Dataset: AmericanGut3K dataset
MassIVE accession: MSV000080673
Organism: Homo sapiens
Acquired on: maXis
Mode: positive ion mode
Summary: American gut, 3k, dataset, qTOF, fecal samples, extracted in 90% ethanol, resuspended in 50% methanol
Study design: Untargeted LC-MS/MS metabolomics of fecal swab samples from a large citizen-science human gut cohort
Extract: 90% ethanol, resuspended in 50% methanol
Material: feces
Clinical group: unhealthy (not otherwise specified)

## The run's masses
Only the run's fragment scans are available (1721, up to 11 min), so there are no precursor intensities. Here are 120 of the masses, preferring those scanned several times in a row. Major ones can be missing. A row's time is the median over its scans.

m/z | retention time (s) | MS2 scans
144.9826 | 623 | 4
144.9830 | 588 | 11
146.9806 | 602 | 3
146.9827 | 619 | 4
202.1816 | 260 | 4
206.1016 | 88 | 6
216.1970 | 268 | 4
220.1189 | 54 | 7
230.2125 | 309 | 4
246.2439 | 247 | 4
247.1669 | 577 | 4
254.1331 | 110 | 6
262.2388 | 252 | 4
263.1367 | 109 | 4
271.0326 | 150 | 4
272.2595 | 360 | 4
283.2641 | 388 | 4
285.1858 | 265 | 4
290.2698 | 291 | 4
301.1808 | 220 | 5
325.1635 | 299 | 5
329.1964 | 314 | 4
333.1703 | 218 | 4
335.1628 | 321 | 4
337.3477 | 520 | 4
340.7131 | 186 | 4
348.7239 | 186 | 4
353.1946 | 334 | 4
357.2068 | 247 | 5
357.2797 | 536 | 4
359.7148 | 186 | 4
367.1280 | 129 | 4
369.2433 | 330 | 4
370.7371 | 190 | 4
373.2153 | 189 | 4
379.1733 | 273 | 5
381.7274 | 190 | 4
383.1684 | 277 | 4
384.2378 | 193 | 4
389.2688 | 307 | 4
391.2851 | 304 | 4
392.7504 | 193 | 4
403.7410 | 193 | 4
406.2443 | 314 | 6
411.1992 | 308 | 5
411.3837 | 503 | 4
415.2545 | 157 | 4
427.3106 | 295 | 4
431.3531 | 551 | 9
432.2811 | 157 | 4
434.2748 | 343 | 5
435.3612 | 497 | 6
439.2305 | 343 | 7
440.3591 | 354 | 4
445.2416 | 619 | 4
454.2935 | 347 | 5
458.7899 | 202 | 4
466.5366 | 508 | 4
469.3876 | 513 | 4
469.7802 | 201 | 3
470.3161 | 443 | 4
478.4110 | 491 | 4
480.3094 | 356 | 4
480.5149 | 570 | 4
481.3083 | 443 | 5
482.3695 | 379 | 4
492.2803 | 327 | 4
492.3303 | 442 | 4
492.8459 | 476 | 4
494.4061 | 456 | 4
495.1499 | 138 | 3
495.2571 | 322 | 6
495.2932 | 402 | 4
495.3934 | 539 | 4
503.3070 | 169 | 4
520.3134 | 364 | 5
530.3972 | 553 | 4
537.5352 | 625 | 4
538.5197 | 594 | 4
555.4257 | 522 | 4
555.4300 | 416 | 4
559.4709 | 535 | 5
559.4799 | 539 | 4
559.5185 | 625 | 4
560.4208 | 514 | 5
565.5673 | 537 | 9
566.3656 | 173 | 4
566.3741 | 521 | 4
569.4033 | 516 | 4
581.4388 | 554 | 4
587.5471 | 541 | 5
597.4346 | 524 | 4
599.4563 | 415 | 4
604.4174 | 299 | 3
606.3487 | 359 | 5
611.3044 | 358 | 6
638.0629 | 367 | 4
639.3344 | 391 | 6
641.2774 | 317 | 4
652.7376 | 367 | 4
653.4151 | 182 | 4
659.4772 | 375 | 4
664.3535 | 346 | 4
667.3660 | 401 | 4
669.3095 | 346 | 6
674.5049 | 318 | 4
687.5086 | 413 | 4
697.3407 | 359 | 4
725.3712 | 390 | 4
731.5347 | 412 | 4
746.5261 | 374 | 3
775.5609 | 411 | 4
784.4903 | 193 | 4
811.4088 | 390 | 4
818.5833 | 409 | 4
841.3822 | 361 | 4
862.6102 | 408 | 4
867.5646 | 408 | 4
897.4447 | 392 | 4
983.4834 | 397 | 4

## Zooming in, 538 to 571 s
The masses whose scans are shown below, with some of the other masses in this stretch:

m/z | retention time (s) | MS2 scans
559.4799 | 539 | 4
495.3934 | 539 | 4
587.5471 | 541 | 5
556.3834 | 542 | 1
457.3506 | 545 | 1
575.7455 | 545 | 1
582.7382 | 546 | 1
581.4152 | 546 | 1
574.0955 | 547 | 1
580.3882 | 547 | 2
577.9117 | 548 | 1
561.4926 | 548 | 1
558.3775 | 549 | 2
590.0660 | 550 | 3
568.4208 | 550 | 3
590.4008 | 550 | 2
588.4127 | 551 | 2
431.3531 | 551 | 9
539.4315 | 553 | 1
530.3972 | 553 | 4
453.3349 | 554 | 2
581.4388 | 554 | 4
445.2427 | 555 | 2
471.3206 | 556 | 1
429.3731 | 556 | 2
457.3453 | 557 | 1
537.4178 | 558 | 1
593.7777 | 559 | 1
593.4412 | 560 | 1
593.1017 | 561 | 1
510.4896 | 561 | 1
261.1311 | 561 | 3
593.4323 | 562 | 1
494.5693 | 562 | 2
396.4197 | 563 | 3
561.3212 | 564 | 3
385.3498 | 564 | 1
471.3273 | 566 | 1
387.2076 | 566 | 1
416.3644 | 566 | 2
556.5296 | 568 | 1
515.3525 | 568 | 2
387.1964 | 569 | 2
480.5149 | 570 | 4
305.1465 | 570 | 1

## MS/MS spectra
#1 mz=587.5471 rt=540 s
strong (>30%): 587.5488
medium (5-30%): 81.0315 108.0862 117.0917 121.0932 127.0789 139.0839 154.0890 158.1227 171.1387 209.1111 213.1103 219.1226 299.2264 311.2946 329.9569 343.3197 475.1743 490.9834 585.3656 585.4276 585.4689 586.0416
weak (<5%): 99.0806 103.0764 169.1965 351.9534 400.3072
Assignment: Low-mass fragments fit 171.1387 C10H19O2+, 117.0917 C6H13O2+, 99.0806 C6H11O+.

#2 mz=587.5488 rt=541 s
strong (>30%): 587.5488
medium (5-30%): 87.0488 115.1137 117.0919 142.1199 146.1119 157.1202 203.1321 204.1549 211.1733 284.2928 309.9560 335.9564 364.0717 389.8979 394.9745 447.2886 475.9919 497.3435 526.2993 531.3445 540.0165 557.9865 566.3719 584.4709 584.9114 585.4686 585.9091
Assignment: Ion formula probably C36H72N2NaO2+. Another ion of the same compound would help confirm this.

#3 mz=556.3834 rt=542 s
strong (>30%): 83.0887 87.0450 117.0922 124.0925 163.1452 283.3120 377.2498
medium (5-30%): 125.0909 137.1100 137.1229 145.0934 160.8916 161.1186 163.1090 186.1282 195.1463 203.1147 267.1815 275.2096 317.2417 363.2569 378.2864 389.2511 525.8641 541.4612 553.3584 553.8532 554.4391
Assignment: Ion formula probably C30H54NO8+.

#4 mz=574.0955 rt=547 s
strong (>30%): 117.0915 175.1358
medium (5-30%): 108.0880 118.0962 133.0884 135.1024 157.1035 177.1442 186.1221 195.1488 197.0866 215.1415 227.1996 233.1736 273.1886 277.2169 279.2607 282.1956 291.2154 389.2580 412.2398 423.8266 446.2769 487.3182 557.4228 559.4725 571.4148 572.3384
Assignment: Low-mass fragments fit 117.0915 C6H13O2+.

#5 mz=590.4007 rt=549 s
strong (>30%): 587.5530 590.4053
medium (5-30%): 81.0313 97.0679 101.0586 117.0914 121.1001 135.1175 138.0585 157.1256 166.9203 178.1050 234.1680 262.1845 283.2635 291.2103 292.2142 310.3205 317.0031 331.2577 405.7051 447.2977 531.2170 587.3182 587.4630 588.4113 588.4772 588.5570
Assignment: Low-mass fragments fit 135.1175 C10H15+, 117.0914 C6H13O2+.

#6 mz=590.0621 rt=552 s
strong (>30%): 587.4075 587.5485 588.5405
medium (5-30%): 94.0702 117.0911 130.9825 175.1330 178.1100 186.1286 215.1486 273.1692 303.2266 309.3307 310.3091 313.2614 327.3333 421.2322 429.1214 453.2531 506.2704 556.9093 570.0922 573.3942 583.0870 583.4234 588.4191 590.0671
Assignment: Reads as inorganic or metal-containing ion. A better scan would help confirm this.

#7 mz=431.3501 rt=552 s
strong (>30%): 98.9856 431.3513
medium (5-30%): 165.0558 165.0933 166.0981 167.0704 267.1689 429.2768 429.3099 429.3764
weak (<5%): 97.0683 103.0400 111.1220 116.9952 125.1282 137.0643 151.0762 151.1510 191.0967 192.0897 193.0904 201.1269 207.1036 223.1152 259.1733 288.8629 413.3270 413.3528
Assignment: Ion formula probably C28H47O3+. A better scan would help confirm this. Much of the strong signal is not assigned to this ion.

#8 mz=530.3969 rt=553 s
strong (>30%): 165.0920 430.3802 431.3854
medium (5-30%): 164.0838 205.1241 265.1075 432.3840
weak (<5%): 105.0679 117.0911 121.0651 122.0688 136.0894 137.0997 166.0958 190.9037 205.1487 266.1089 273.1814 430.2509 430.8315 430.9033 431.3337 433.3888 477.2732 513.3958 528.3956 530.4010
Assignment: Ion formula probably C34H53NNaO2+. Another ion of the same compound would help confirm this.
Peak formulas, by exact mass:
- 530.4010 = C34H53NNaO2+ precursor
- 432.3840 = C28H50NO2+ loss of C6H3Na
- 430.3802 = C29H50O2+•
- 164.0838 = C10H12O2+•
- 121.0651 = C8H9O+

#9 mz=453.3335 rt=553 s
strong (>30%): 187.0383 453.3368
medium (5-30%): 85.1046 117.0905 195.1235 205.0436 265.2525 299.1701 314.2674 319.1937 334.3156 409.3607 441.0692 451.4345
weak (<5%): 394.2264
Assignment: Ion formula probably C30H45O3+. A better scan would help confirm this.

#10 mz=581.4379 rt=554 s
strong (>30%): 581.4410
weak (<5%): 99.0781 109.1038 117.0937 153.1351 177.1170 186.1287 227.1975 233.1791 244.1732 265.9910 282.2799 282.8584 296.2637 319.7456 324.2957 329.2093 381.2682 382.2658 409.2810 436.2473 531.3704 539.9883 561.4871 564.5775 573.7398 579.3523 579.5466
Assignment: Ion formula probably C32H62NaO7+. A better scan would help confirm this.

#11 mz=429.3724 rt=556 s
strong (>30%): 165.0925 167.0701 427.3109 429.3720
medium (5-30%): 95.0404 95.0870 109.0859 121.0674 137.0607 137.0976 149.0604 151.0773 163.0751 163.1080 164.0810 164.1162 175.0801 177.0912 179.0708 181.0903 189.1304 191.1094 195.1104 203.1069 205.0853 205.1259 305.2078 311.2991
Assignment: Composition C29H49O2+; not identified further.

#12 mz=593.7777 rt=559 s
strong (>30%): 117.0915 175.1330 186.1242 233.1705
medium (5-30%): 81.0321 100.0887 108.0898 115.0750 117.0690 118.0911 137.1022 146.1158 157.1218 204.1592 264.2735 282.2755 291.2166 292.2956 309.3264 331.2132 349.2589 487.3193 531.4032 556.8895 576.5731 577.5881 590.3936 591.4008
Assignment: Low-mass fragments fit 117.0915 C6H13O2+, 117.0690 C9H9+.

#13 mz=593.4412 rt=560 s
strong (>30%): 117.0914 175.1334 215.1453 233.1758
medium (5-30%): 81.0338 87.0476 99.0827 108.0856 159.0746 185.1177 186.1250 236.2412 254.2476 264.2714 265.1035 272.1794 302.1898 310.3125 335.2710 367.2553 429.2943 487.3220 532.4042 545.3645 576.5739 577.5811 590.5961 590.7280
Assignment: Tentatively the lipid HexCer 24:1;O3 (C30H57NO9, [M+NH4]+). A better scan would help confirm this.
Peak formulas, by exact mass:
- 302.1898 = C22H24N+
- 265.1035 = C9H17N2O7+
- 254.2476 = C16H32NO+
- 233.1758 = C15H23NO+•
- 185.1177 = C10H17O3+
- 175.1334 = C9H19O3+
- 117.0914 = C6H13O2+
- 81.0338 = C5H5O+

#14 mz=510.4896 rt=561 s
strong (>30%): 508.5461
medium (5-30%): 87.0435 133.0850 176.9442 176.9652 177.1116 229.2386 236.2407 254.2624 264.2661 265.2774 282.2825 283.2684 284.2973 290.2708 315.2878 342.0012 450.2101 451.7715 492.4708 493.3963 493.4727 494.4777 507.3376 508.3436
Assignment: Ion formula probably C32H64NO3+. Much of the strong signal is not assigned to this ion.

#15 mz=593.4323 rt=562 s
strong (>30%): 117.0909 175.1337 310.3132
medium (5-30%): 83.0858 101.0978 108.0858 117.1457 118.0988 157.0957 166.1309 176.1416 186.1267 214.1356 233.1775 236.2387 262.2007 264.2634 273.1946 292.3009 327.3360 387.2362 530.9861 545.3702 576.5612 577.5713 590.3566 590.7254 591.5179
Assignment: Low-mass fragments fit 83.0858 C6H11+.

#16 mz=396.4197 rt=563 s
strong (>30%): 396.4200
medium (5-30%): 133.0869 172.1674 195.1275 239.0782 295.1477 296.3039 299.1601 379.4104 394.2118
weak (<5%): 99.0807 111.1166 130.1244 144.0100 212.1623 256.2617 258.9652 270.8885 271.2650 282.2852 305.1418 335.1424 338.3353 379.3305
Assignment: Ion formula probably C26H54NO+. A better scan would help confirm this.

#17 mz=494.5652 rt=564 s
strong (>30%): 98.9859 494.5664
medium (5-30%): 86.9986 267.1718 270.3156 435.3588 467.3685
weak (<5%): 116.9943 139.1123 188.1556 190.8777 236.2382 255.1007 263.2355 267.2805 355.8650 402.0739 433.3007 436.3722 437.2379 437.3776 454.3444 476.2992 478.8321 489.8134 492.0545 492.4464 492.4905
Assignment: Ion formula probably C34H72N+. A better scan would help confirm this. Much of the strong signal is not assigned to this ion.

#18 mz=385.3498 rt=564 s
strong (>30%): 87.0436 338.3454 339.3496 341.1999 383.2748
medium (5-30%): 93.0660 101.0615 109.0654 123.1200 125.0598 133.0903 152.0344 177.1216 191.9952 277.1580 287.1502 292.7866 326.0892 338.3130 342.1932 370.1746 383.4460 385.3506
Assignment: Low-mass fragments fit 125.0598 C7H9O2+, 109.0654 C7H9O+, 87.0436 C4H7O2+.

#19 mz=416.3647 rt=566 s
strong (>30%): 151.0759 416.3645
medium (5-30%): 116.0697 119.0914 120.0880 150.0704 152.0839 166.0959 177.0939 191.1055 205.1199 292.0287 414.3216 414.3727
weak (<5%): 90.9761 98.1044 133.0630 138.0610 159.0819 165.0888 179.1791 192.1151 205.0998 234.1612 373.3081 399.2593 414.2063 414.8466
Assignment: Low-mass fragments fit 151.0759 C9H11O2+, 116.0697 C5H10NO2+.

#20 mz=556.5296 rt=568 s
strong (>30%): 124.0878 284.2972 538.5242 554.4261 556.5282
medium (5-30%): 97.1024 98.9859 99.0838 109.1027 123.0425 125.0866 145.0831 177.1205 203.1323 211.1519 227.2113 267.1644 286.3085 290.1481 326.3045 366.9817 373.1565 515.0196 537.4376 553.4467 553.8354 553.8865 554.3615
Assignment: Ion formula probably C34H70NO4+.

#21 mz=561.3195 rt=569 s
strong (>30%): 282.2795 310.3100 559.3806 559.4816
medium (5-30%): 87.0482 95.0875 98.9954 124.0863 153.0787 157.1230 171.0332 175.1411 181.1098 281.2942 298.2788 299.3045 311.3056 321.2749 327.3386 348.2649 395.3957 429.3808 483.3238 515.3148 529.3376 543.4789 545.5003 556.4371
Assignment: Precursor loses CH2O2 to 515.3148. Low-mass fragments fit 157.1230 C9H17O2+, 124.0863 C6H10N3+.

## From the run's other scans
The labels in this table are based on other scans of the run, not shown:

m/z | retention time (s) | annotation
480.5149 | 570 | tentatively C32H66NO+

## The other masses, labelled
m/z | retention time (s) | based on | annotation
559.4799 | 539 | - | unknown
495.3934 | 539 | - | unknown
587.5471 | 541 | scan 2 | tentatively C36H72N2NaO2+
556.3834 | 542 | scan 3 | tentatively C30H54NO8+
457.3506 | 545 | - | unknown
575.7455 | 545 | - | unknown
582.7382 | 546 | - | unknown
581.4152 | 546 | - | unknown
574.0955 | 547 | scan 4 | unknown
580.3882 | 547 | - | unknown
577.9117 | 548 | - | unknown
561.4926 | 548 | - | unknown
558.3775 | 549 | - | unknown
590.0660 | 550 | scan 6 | probably an inorganic or metal-containing ion
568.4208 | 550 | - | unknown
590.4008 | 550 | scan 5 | unknown
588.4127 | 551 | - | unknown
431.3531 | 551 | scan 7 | tentatively C28H47O3+ (the spectrum may be mixed)
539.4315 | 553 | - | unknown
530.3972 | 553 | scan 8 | tentatively C34H53NNaO2+
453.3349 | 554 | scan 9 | tentatively C30H45O3+
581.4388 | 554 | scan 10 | tentatively C32H62NaO7+
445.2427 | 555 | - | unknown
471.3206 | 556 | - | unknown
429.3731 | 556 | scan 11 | probably C29H49O2+
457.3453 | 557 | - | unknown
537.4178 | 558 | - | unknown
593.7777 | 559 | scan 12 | unknown
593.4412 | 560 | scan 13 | tentatively HexCer 24:1;O3, C30H57NO9 [M+NH4]+
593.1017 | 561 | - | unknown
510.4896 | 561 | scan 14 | tentatively C32H64NO3+ (the spectrum may be mixed)
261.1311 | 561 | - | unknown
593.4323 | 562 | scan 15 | unknown
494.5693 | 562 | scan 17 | tentatively C34H72N+ (the spectrum may be mixed)
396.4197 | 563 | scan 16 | tentatively C26H54NO+
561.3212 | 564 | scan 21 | unknown
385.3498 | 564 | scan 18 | unknown
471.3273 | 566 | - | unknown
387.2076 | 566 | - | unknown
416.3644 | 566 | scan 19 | unknown
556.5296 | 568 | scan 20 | tentatively C34H70NO4+
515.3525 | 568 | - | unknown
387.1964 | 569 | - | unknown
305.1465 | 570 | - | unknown